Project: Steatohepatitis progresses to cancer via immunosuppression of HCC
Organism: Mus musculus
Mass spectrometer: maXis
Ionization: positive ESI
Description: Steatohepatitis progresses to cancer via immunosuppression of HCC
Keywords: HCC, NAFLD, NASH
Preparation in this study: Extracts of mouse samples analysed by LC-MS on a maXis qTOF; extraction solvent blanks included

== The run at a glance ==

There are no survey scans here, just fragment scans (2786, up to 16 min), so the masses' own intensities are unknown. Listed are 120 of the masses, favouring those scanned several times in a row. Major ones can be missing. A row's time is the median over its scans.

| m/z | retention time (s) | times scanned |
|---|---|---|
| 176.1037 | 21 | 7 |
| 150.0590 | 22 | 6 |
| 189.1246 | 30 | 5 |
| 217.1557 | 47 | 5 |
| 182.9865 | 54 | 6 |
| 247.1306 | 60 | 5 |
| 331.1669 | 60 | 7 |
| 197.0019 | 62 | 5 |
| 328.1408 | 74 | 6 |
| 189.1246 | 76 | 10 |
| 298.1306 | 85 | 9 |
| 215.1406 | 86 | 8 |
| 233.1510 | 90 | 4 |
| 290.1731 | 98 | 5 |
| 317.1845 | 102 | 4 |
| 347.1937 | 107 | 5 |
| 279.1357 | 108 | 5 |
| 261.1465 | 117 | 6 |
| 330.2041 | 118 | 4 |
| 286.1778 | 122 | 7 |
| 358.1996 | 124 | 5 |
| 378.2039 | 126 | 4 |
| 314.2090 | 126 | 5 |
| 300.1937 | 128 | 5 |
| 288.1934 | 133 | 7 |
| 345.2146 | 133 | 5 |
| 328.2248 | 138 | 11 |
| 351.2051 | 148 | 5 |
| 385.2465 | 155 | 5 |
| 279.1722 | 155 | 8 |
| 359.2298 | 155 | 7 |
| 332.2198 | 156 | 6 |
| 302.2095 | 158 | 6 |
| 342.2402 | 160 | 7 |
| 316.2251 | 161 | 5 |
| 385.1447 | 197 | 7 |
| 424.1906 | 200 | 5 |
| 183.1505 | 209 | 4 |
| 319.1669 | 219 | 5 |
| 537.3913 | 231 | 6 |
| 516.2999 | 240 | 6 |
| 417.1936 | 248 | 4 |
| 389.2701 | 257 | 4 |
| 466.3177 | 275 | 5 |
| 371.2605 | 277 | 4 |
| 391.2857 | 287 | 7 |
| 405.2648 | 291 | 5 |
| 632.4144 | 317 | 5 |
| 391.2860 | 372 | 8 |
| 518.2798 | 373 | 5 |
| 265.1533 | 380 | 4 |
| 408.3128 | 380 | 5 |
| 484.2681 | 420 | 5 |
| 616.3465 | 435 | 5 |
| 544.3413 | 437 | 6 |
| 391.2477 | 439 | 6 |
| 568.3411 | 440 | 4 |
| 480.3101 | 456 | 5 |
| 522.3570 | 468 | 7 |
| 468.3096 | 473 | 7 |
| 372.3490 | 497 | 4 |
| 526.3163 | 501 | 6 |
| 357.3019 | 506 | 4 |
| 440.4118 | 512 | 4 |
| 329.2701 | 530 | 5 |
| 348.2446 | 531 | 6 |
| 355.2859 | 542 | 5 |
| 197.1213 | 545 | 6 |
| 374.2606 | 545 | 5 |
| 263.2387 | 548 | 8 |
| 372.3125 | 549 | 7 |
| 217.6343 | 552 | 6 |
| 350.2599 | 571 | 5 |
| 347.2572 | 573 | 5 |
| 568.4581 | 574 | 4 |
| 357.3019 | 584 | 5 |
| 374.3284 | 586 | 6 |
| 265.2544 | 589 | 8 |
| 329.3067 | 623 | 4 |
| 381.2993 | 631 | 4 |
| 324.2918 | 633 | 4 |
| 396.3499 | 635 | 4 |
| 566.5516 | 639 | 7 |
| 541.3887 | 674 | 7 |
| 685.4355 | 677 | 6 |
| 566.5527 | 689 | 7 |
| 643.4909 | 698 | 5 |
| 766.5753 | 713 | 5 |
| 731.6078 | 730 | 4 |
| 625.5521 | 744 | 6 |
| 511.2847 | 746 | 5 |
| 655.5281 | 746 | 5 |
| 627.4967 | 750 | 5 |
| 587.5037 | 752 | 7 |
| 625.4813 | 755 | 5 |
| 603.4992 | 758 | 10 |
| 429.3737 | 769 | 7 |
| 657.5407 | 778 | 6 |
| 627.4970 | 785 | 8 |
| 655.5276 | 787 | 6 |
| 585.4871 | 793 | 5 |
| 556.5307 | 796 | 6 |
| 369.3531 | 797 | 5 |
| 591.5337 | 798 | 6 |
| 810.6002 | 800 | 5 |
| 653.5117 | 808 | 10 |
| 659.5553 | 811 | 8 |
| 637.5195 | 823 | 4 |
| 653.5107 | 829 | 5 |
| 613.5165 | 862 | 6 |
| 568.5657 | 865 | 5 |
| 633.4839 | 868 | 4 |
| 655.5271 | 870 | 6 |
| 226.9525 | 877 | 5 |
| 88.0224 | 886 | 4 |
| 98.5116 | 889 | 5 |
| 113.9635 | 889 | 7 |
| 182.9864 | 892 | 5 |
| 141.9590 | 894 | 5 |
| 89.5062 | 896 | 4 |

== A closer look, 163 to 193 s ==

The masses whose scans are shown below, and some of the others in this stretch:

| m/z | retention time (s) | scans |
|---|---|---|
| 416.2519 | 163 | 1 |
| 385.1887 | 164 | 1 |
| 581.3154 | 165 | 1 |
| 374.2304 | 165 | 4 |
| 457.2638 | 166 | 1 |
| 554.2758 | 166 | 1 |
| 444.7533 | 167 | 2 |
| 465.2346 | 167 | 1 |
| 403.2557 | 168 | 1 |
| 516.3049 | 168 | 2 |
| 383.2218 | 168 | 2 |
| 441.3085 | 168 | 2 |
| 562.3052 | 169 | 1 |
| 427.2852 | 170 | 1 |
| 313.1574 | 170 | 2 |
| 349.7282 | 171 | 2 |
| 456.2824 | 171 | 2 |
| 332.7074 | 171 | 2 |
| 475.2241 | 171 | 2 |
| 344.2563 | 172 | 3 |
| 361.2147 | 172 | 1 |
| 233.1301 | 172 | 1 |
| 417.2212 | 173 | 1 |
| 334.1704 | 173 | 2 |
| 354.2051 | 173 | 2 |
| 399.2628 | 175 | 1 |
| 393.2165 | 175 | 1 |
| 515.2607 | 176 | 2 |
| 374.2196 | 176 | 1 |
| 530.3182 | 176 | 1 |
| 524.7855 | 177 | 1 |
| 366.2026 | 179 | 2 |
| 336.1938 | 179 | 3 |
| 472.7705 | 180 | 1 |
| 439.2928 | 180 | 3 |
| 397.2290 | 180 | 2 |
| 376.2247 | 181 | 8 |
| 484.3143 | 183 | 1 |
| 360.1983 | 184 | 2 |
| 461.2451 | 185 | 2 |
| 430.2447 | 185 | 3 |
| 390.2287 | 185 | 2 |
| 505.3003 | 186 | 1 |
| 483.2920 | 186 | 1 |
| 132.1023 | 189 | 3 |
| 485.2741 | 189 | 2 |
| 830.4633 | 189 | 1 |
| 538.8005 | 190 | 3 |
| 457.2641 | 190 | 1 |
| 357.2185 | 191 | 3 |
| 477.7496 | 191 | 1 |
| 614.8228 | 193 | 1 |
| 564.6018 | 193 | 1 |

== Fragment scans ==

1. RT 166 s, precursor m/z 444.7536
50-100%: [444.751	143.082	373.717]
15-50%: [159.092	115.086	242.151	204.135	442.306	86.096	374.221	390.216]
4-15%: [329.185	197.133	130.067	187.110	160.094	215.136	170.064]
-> Small ions: 115.086 C5H11N2O+, 86.096 C5H12N+. Often a marker: 86.096 (leucine or isoleucine immonium); isomers are possible. No formula scored well. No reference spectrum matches.

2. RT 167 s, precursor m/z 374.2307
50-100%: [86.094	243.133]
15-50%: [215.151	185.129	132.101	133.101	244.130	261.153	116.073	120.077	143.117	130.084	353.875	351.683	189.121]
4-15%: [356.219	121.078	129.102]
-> Ion formula C17H32N3O6+; adduct and structure open. A better scan would help confirm this. Estimated probability 0.94.
Peak formulas, by exact mass: 356.219 = C17H30N3O5+ (H2O lost); 244.130 = C10H18N3O4+; 243.133 = C11H19N2O4+; 185.129 = C9H17N2O2+; 143.117 = C7H15N2O+; 133.101 = C10H13+; 132.101 = C6H14NO2+; 129.102 = C6H13N2O+; 120.077 = C3H10N3O2+
Structure candidates for C17H31N3O6 [M+H]+, most likely first: Glu-Ile-Leu, CCC(C)C(NC(=O)C(N)CCC(=O)O)C(=O)NC(CC(C)C)C(=O)O 0.12; Ile-Glu-Ile, CCC(C)C(N)C(=O)NC(CCC(=O)O)C(=O)NC(C(=O)O)C(C)CC 0.07; Leu-Glu-Ile, CCC(C)C(NC(=O)C(CCC(=O)O)NC(=O)C(N)CC(C)C)C(=O)O 0.05; Leu-Glu-Leu, CC(C)CC(N)C(=O)NC(CCC(=O)O)C(=O)NC(CC(C)C)C(=O)O 0.04; not listed 0.72

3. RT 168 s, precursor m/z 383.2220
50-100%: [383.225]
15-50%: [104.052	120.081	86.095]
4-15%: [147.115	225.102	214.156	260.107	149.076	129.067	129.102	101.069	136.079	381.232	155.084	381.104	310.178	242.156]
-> Small ions: 120.081 C8H10N+. Often a marker: 120.081 (phenylalanine immonium); isomers are possible. No formula scored well. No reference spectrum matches.

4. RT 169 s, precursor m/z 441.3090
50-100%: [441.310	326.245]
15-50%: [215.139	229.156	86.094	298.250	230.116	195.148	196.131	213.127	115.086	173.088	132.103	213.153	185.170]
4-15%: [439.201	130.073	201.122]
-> Likely formula C22H40N4O5 ([M+H]+, ion C22H41N4O5+). A better scan would help confirm this. Estimated probability 0.87.
Peak formulas, by exact mass: 441.310 = precursor; 326.245 = C17H32N3O3+; 298.250 = C16H32N3O2+; 229.156 = C11H21N2O3+; 215.139 = C10H19N2O3+; 213.127 = C15H17O+; 201.122 = C9H17N2O3+; 196.131 = C6H18N3O4+; 195.148 = C11H19N2O+; 132.103 = C6H14NO2+; 115.086 = C5H11N2O+

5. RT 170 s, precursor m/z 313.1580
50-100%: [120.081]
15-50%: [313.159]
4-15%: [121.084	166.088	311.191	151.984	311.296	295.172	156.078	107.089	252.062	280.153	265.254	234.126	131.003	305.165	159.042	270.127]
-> Tentatively Phe-Phe, NC(Cc1ccccc1)C(=O)NC(Cc1ccccc1)C(=O)O or a related isomer (C18H20N2O3, [M+H]+). Estimated probability 0.56.
Peak formulas, by exact mass: 313.159 = precursor; 166.088 = C9H12NO2+; 120.081 = C8H10N+

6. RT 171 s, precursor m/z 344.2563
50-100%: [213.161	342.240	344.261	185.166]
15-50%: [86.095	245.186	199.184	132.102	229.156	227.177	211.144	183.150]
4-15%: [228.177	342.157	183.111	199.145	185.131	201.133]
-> Small ions: 86.095 C5H12N+. Often a marker: 86.095 (leucine or isoleucine immonium); isomers are possible. Candidate ion formulas, none certain: C17H34N3O4+ 0.38. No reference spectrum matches.

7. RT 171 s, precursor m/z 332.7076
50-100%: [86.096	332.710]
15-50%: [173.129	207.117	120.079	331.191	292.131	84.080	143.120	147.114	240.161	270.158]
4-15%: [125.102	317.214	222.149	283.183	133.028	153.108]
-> Small ions: 86.096 C5H12N+, 84.080 C5H10N+. Often a marker: 86.096 (leucine or isoleucine immonium), 84.080 (lysine or pipecolate immonium); isomers are possible. No formula scored well. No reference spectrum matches.

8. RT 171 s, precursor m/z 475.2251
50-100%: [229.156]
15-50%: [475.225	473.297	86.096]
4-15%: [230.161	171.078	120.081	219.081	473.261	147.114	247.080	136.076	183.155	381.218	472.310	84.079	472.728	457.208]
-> Likely formula C20H34N4O7S ([M+H]+, ion C20H35N4O7S+). A better scan would help confirm this. Estimated probability 0.93.
Peak formulas, by exact mass: 475.225 = precursor; 457.208 = C20H33N4O6S+ (H2O lost); 229.156 = C11H21N2O3+; 171.078 = C7H11N2O3+; 147.114 = C6H15N2O2+; 136.076 = C8H10NO+; 120.081 = C8H10N+; 86.096 = C5H12N+
Structure candidates for C20H34N4O7S [M+H]+, most likely first: CCC(C)C(NC(=O)C1CCCN1C(=O)C(CCSC)NC(=O)C(N)CC(=O)O)C(=O)O (in silico) 0.08; CSCCC(NC(=O)C(N)CC(=O)O)C(=O)N1CCCC1C(=O)NC(CC(C)C)C(=O)O (in silico) 0.03; not listed 0.89

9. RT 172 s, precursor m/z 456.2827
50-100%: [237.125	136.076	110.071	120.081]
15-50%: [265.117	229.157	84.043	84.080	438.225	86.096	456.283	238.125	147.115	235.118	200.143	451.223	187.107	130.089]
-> Likely formula C21H37N5O6 ([M+H]+, ion C21H38N5O6+). A better scan would help confirm this. Estimated probability 0.85.
Peak formulas, by exact mass: 456.283 = precursor; 238.125 = C16H16NO+; 237.125 = C12H17N2O3+; 200.143 = C14H18N+; 187.107 = C8H15N2O3+; 147.115 = C6H15N2O2+; 136.076 = C8H10NO+; 120.081 = C8H10N+; 110.071 = C5H8N3+; 86.096 = C5H12N+; 84.080 = C5H10N+

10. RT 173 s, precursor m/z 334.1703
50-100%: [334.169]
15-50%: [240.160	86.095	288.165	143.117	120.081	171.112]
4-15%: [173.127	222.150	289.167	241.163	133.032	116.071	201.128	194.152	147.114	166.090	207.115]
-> Likely formula C15H27NO5S ([M+H]+, ion C15H28NO5S+). Estimated probability 0.90. Class: Carboxylic acids and derivatives.
Peak formulas, by exact mass: 334.169 = precursor; 288.165 = C14H26NO3S+ (CH2O2 lost); 240.160 = C13H22NO3+ (C2H6O2S lost); 222.150 = C13H20NO2+; 201.128 = C14H17O+; 166.090 = C6H16NO2S+; 133.032 = C5H9O2S+; 120.081 = C8H10N+; 116.071 = C5H10NO2+; 86.095 = C5H12N+
Structure candidates for C15H27NO5S [M+H]+, most likely first: CSCCC(NC(=O)CCCCCCCCC(=O)O)C(=O)O (in silico) 0.16; not listed 0.84

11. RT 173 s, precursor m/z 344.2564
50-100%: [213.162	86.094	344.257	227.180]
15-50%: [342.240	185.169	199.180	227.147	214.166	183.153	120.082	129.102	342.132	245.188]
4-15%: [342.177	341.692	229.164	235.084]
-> Ion formula C17H34N3O4+; adduct and structure open. A better scan would help confirm this.

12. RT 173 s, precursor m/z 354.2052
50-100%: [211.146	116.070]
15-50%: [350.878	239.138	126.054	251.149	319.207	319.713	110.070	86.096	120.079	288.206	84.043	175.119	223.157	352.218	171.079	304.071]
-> Likely formula C17H27N3O5 ([M+H]+, ion C17H28N3O5+). A better scan would help confirm this. Estimated probability 0.76.
Peak formulas, by exact mass: 239.138 = C12H19N2O3+; 211.146 = C11H19N2O2+; 126.054 = C6H8NO2+; 116.070 = C5H10NO2+; 110.070 = C5H8N3+; 86.096 = C5H12N+

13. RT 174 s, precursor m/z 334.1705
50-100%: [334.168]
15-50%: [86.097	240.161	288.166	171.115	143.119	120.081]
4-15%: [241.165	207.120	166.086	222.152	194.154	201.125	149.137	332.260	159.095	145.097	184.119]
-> Likely formula C15H27NO5S ([M+H]+, ion C15H28NO5S+). A better scan would help confirm this. Estimated probability 0.88.
Peak formulas, by exact mass: 334.168 = precursor; 288.166 = C14H26NO3S+ (CH2O2 lost); 240.161 = C13H22NO3+ (C2H6O2S lost); 222.152 = C10H24NO2S+; 207.120 = C13H19S+; 194.154 = C12H20NO+; 166.086 = C9H12NO2+; 120.081 = C8H10N+; 86.097 = C5H12N+
Structure candidates for C15H27NO5S [M+H]+, most likely first: CSCCC(NC(=O)CCCCCCCCC(=O)O)C(=O)O (in silico) 0.13; not listed 0.87

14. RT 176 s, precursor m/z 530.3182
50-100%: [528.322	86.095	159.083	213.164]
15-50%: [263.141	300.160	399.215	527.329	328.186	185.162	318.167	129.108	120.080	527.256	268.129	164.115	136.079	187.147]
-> No formula scored well. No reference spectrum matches.

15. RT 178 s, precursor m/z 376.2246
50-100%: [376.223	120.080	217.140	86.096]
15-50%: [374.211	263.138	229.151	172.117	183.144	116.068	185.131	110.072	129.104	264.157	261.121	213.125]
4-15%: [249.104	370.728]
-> Ion formula C20H30N3O4+; adduct and structure open. A better scan would help confirm this.

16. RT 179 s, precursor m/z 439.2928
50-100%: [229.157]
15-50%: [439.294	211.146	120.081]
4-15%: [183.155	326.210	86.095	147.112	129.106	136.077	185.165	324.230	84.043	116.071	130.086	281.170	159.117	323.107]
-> Likely formula C22H38N4O5 ([M+H]+, ion C22H39N4O5+). Estimated probability 0.93. Class: Polypeptides. A better scan would help confirm this.
Peak formulas, by exact mass: 439.294 = precursor; 324.230 = C17H30N3O3+; 211.146 = C11H19N2O2+; 185.165 = C10H21N2O+; 159.117 = C12H15+; 147.112 = C6H15N2O2+; 136.077 = C8H10NO+; 130.086 = C6H12NO2+; 120.081 = C8H10N+; 116.071 = C5H10NO2+; 86.095 = C5H12N+
Structure candidates for C22H38N4O5 [M+H]+, most likely first: CCC(C)C(N)C(=O)N1CCCC1C(=O)NC(CC(C)C)C(=O)N1CCCC1C(=O)O (in silico) 0.06; CC(C)CC(N)C(=O)N1CCCC1C(=O)NC(CC(C)C)C(=O)N1CCCC1C(=O)O (in silico) 0.06; CCC(C)C(NC(=O)C1CCCN1C(=O)C(N)CC(C)C)C(=O)N1CCCC1C(=O)O (in silico) 0.04; not listed 0.84

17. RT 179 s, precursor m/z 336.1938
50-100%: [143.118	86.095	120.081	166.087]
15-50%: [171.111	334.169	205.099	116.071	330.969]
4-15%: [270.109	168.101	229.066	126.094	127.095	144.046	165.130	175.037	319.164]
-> Best ion formula, uncertain: C17H26N3O4+. Estimated probability 0.58.
Peak formulas, by exact mass: 319.164 = C17H23N2O4+ (NH3 lost); 205.099 = C11H13N2O2+; 171.111 = C8H15N2O2+; 168.101 = C9H14NO2+; 166.087 = C9H12NO2+; 144.046 = C9H6NO+; 143.118 = C7H15N2O+; 120.081 = C8H10N+; 116.071 = C5H10NO2+
Structure candidates for C17H25N3O4 [M+H]+, most likely first: Gly-Leu-Phe, CC(C)CC(NC(=O)CN)C(=O)NC(Cc1ccccc1)C(=O)O 0.32; Leu-Gly-Phe, CC(C)CC(N)C(=O)NCC(=O)NC(Cc1ccccc1)C(=O)O 0.06; Ala-Val-Phe, CC(N)C(=O)NC(C(=O)NC(Cc1ccccc1)C(=O)O)C(C)C 0.04; Gly-Ile-Phe, CCC(C)C(NC(=O)CN)C(=O)NC(Cc1ccccc1)C(=O)O 0.04; not listed 0.54

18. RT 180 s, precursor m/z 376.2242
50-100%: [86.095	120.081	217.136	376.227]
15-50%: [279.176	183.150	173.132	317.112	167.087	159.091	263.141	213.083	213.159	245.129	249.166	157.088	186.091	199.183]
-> Likely formula C20H29N3O4 ([M+H]+, ion C20H30N3O4+). A better scan would help confirm this. Estimated probability 0.74.
Peak formulas, by exact mass: 376.227 = precursor; 263.141 = C14H19N2O3+; 249.166 = C19H21+; 245.129 = C14H17N2O2+; 217.136 = C13H17N2O+; 213.159 = C11H21N2O2+; 186.091 = C12H12NO+; 183.150 = C10H19N2O+; 173.132 = C13H17+; 167.087 = C13H11+; 159.091 = C10H11N2+; 157.088 = C8H13O3+; 120.081 = C8H10N+
Structure candidates for C20H29N3O4 [M+H]+, most likely first: Phe-Pro-Ile, CCC(C)C(NC(=O)C1CCCN1C(=O)C(N)Cc1ccccc1)C(=O)O 0.10; Leu-Pro-Phe, CC(C)CC(N)C(=O)N1CCCC1C(=O)NC(Cc1ccccc1)C(=O)O 0.05; Ile-Phe-Pro, CCC(C)C(N)C(=O)NC(Cc1ccccc1)C(=O)N1CCCC1C(=O)O 0.04; Leu-Phe-Pro, CC(C)CC(N)C(=O)NC(Cc1ccccc1)C(=O)N1CCCC1C(=O)O 0.04; not listed 0.77

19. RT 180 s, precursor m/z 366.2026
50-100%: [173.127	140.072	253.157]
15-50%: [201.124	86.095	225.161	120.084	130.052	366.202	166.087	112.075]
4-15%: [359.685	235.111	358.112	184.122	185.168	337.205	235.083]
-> Likely formula C18H27N3O5 ([M+H]+, ion C18H28N3O5+). A better scan would help confirm this. Estimated probability 0.92.
Peak formulas, by exact mass: 366.202 = precursor; 225.161 = C12H21N2O2+; 201.124 = C9H17N2O3+; 173.127 = C8H17N2O2+; 166.087 = C9H12NO2+; 140.072 = C7H10NO2+; 112.075 = C6H10NO+; 86.095 = C5H12N+
Structure candidates for C18H27N3O5 [M+H]+, most likely first: Ser-Leu-Phe, CC(C)CC(NC(=O)C(N)CO)C(=O)NC(Cc1ccccc1)C(=O)O 0.07; Leu-Ser-Phe, CC(C)CC(N)C(=O)NC(CO)C(=O)NC(Cc1ccccc1)C(=O)O 0.06; Ser-Ile-Phe, CCC(C)C(NC(=O)C(N)CO)C(=O)NC(Cc1ccccc1)C(=O)O 0.03; not listed 0.84

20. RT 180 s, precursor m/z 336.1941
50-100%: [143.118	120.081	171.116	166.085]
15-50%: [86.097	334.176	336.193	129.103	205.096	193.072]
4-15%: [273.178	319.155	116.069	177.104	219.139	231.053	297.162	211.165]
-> Best ion formula, uncertain: C17H26N3O4+. Estimated probability 0.56.
Peak formulas, by exact mass: 336.193 = precursor; 219.139 = C14H19O2+; 205.096 = C11H13N2O2+; 177.104 = C10H13N2O+; 171.116 = C13H15+; 166.085 = C9H12NO2+; 143.118 = C7H15N2O+; 129.103 = C6H13N2O+; 120.081 = C8H10N+; 86.097 = C5H12N+
Structure candidates for C17H25N3O4 [M+H]+, most likely first: Gly-Leu-Phe, CC(C)CC(NC(=O)CN)C(=O)NC(Cc1ccccc1)C(=O)O 0.32; Leu-Gly-Phe, CC(C)CC(N)C(=O)NCC(=O)NC(Cc1ccccc1)C(=O)O 0.05; Ala-Val-Phe, CC(N)C(=O)NC(C(=O)NC(Cc1ccccc1)C(=O)O)C(C)C 0.04; Gly-Ile-Phe, CCC(C)C(NC(=O)CN)C(=O)NC(Cc1ccccc1)C(=O)O 0.03; not listed 0.56

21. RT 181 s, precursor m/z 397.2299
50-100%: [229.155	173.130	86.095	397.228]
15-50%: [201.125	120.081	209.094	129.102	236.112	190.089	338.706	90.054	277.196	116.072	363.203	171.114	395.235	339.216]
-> Small ions: 116.072 C5H10NO2+, 90.054 C3H8NO2+. No formula scored well. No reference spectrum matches.

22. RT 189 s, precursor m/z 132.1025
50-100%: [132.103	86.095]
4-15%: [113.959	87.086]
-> Ion formula C6H14NO2+; adduct and structure open. A better scan would help confirm this.

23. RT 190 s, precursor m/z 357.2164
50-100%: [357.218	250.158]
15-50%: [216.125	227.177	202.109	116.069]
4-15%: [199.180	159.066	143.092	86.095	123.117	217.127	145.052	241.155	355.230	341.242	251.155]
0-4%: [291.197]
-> Small ions: 123.117 C9H15+, 86.095 C5H12N+. Often a marker: 86.095 (leucine or isoleucine immonium); isomers are possible. No formula scored well. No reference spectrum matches.

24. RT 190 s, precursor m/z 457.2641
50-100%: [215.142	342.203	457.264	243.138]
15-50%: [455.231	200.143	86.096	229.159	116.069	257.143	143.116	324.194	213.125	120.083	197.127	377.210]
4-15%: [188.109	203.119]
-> Best ion formula, uncertain: C21H37N4O7+. A better scan would help confirm this. Estimated probability 0.74.
Peak formulas, by exact mass: 457.264 = precursor; 377.210 = C20H29N2O5+; 342.203 = C16H28N3O5+; 324.194 = C16H26N3O4+; 243.138 = C16H19O2+; 229.159 = C16H21O+; 213.125 = C10H17N2O3+; 203.119 = C12H15N2O+; 200.143 = C14H18N+; 197.127 = C10H17N2O2+; 188.109 = C12H14NO+; 86.096 = C5H12N+

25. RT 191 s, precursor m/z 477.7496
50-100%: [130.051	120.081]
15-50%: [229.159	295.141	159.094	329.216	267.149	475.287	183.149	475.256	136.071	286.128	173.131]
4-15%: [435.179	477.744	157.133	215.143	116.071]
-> Small ions: 120.081 C8H10N+, 116.071 C5H10NO2+. Often a marker: 120.081 (phenylalanine immonium); isomers are possible. No formula scored well. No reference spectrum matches.

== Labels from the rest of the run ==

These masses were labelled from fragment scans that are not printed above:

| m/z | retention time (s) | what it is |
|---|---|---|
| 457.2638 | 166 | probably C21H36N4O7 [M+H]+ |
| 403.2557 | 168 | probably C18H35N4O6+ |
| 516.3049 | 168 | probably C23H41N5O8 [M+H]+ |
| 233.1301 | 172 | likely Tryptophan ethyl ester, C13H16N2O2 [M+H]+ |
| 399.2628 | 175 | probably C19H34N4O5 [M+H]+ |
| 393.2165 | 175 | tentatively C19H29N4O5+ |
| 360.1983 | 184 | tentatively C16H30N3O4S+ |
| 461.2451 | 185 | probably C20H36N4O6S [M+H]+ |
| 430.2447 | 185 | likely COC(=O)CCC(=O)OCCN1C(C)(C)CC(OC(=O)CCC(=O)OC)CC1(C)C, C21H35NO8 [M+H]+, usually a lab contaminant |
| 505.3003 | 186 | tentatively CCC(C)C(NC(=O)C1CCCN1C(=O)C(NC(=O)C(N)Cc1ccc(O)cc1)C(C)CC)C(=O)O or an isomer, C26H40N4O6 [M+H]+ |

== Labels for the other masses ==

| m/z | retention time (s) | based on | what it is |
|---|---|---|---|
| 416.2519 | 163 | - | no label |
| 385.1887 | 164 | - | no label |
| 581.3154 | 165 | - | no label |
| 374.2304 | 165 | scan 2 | probably C17H32N3O6+ |
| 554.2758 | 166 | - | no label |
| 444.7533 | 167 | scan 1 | no label |
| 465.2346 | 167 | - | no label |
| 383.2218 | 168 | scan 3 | no label |
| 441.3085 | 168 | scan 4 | probably C22H40N4O5 [M+H]+ |
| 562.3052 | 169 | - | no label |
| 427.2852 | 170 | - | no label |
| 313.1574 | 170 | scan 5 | tentatively Phe-Phe or an isomer, C18H20N2O3 [M+H]+ |
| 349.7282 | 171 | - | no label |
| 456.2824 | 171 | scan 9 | probably C21H37N5O6 [M+H]+ |
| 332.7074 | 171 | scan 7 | no label |
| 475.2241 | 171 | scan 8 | probably C20H34N4O7S [M+H]+ |
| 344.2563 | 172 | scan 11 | probably C17H34N3O4+ |
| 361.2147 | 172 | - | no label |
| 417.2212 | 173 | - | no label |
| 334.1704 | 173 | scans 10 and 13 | probably C15H27NO5S [M+H]+ |
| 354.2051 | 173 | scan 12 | probably C17H27N3O5 [M+H]+ |
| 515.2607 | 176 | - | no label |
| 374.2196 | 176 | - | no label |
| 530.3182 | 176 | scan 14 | no label |
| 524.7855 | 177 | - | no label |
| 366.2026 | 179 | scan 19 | probably C18H27N3O5 [M+H]+ |
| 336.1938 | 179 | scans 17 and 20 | tentatively C17H26N3O4+ |
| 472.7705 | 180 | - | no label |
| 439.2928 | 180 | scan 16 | probably C22H38N4O5 [M+H]+ |
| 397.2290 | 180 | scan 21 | no label |
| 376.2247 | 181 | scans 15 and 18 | probably C20H29N3O4 [M+H]+ |
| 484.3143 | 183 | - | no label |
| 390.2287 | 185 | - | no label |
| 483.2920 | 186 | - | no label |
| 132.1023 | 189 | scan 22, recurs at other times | probably C6H14NO2+ (perhaps background, or a peak's tail) |
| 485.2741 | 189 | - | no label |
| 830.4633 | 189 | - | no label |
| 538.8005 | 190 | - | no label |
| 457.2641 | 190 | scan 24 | tentatively C21H37N4O7+ |
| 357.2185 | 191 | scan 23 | no label |
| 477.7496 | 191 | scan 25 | no label |
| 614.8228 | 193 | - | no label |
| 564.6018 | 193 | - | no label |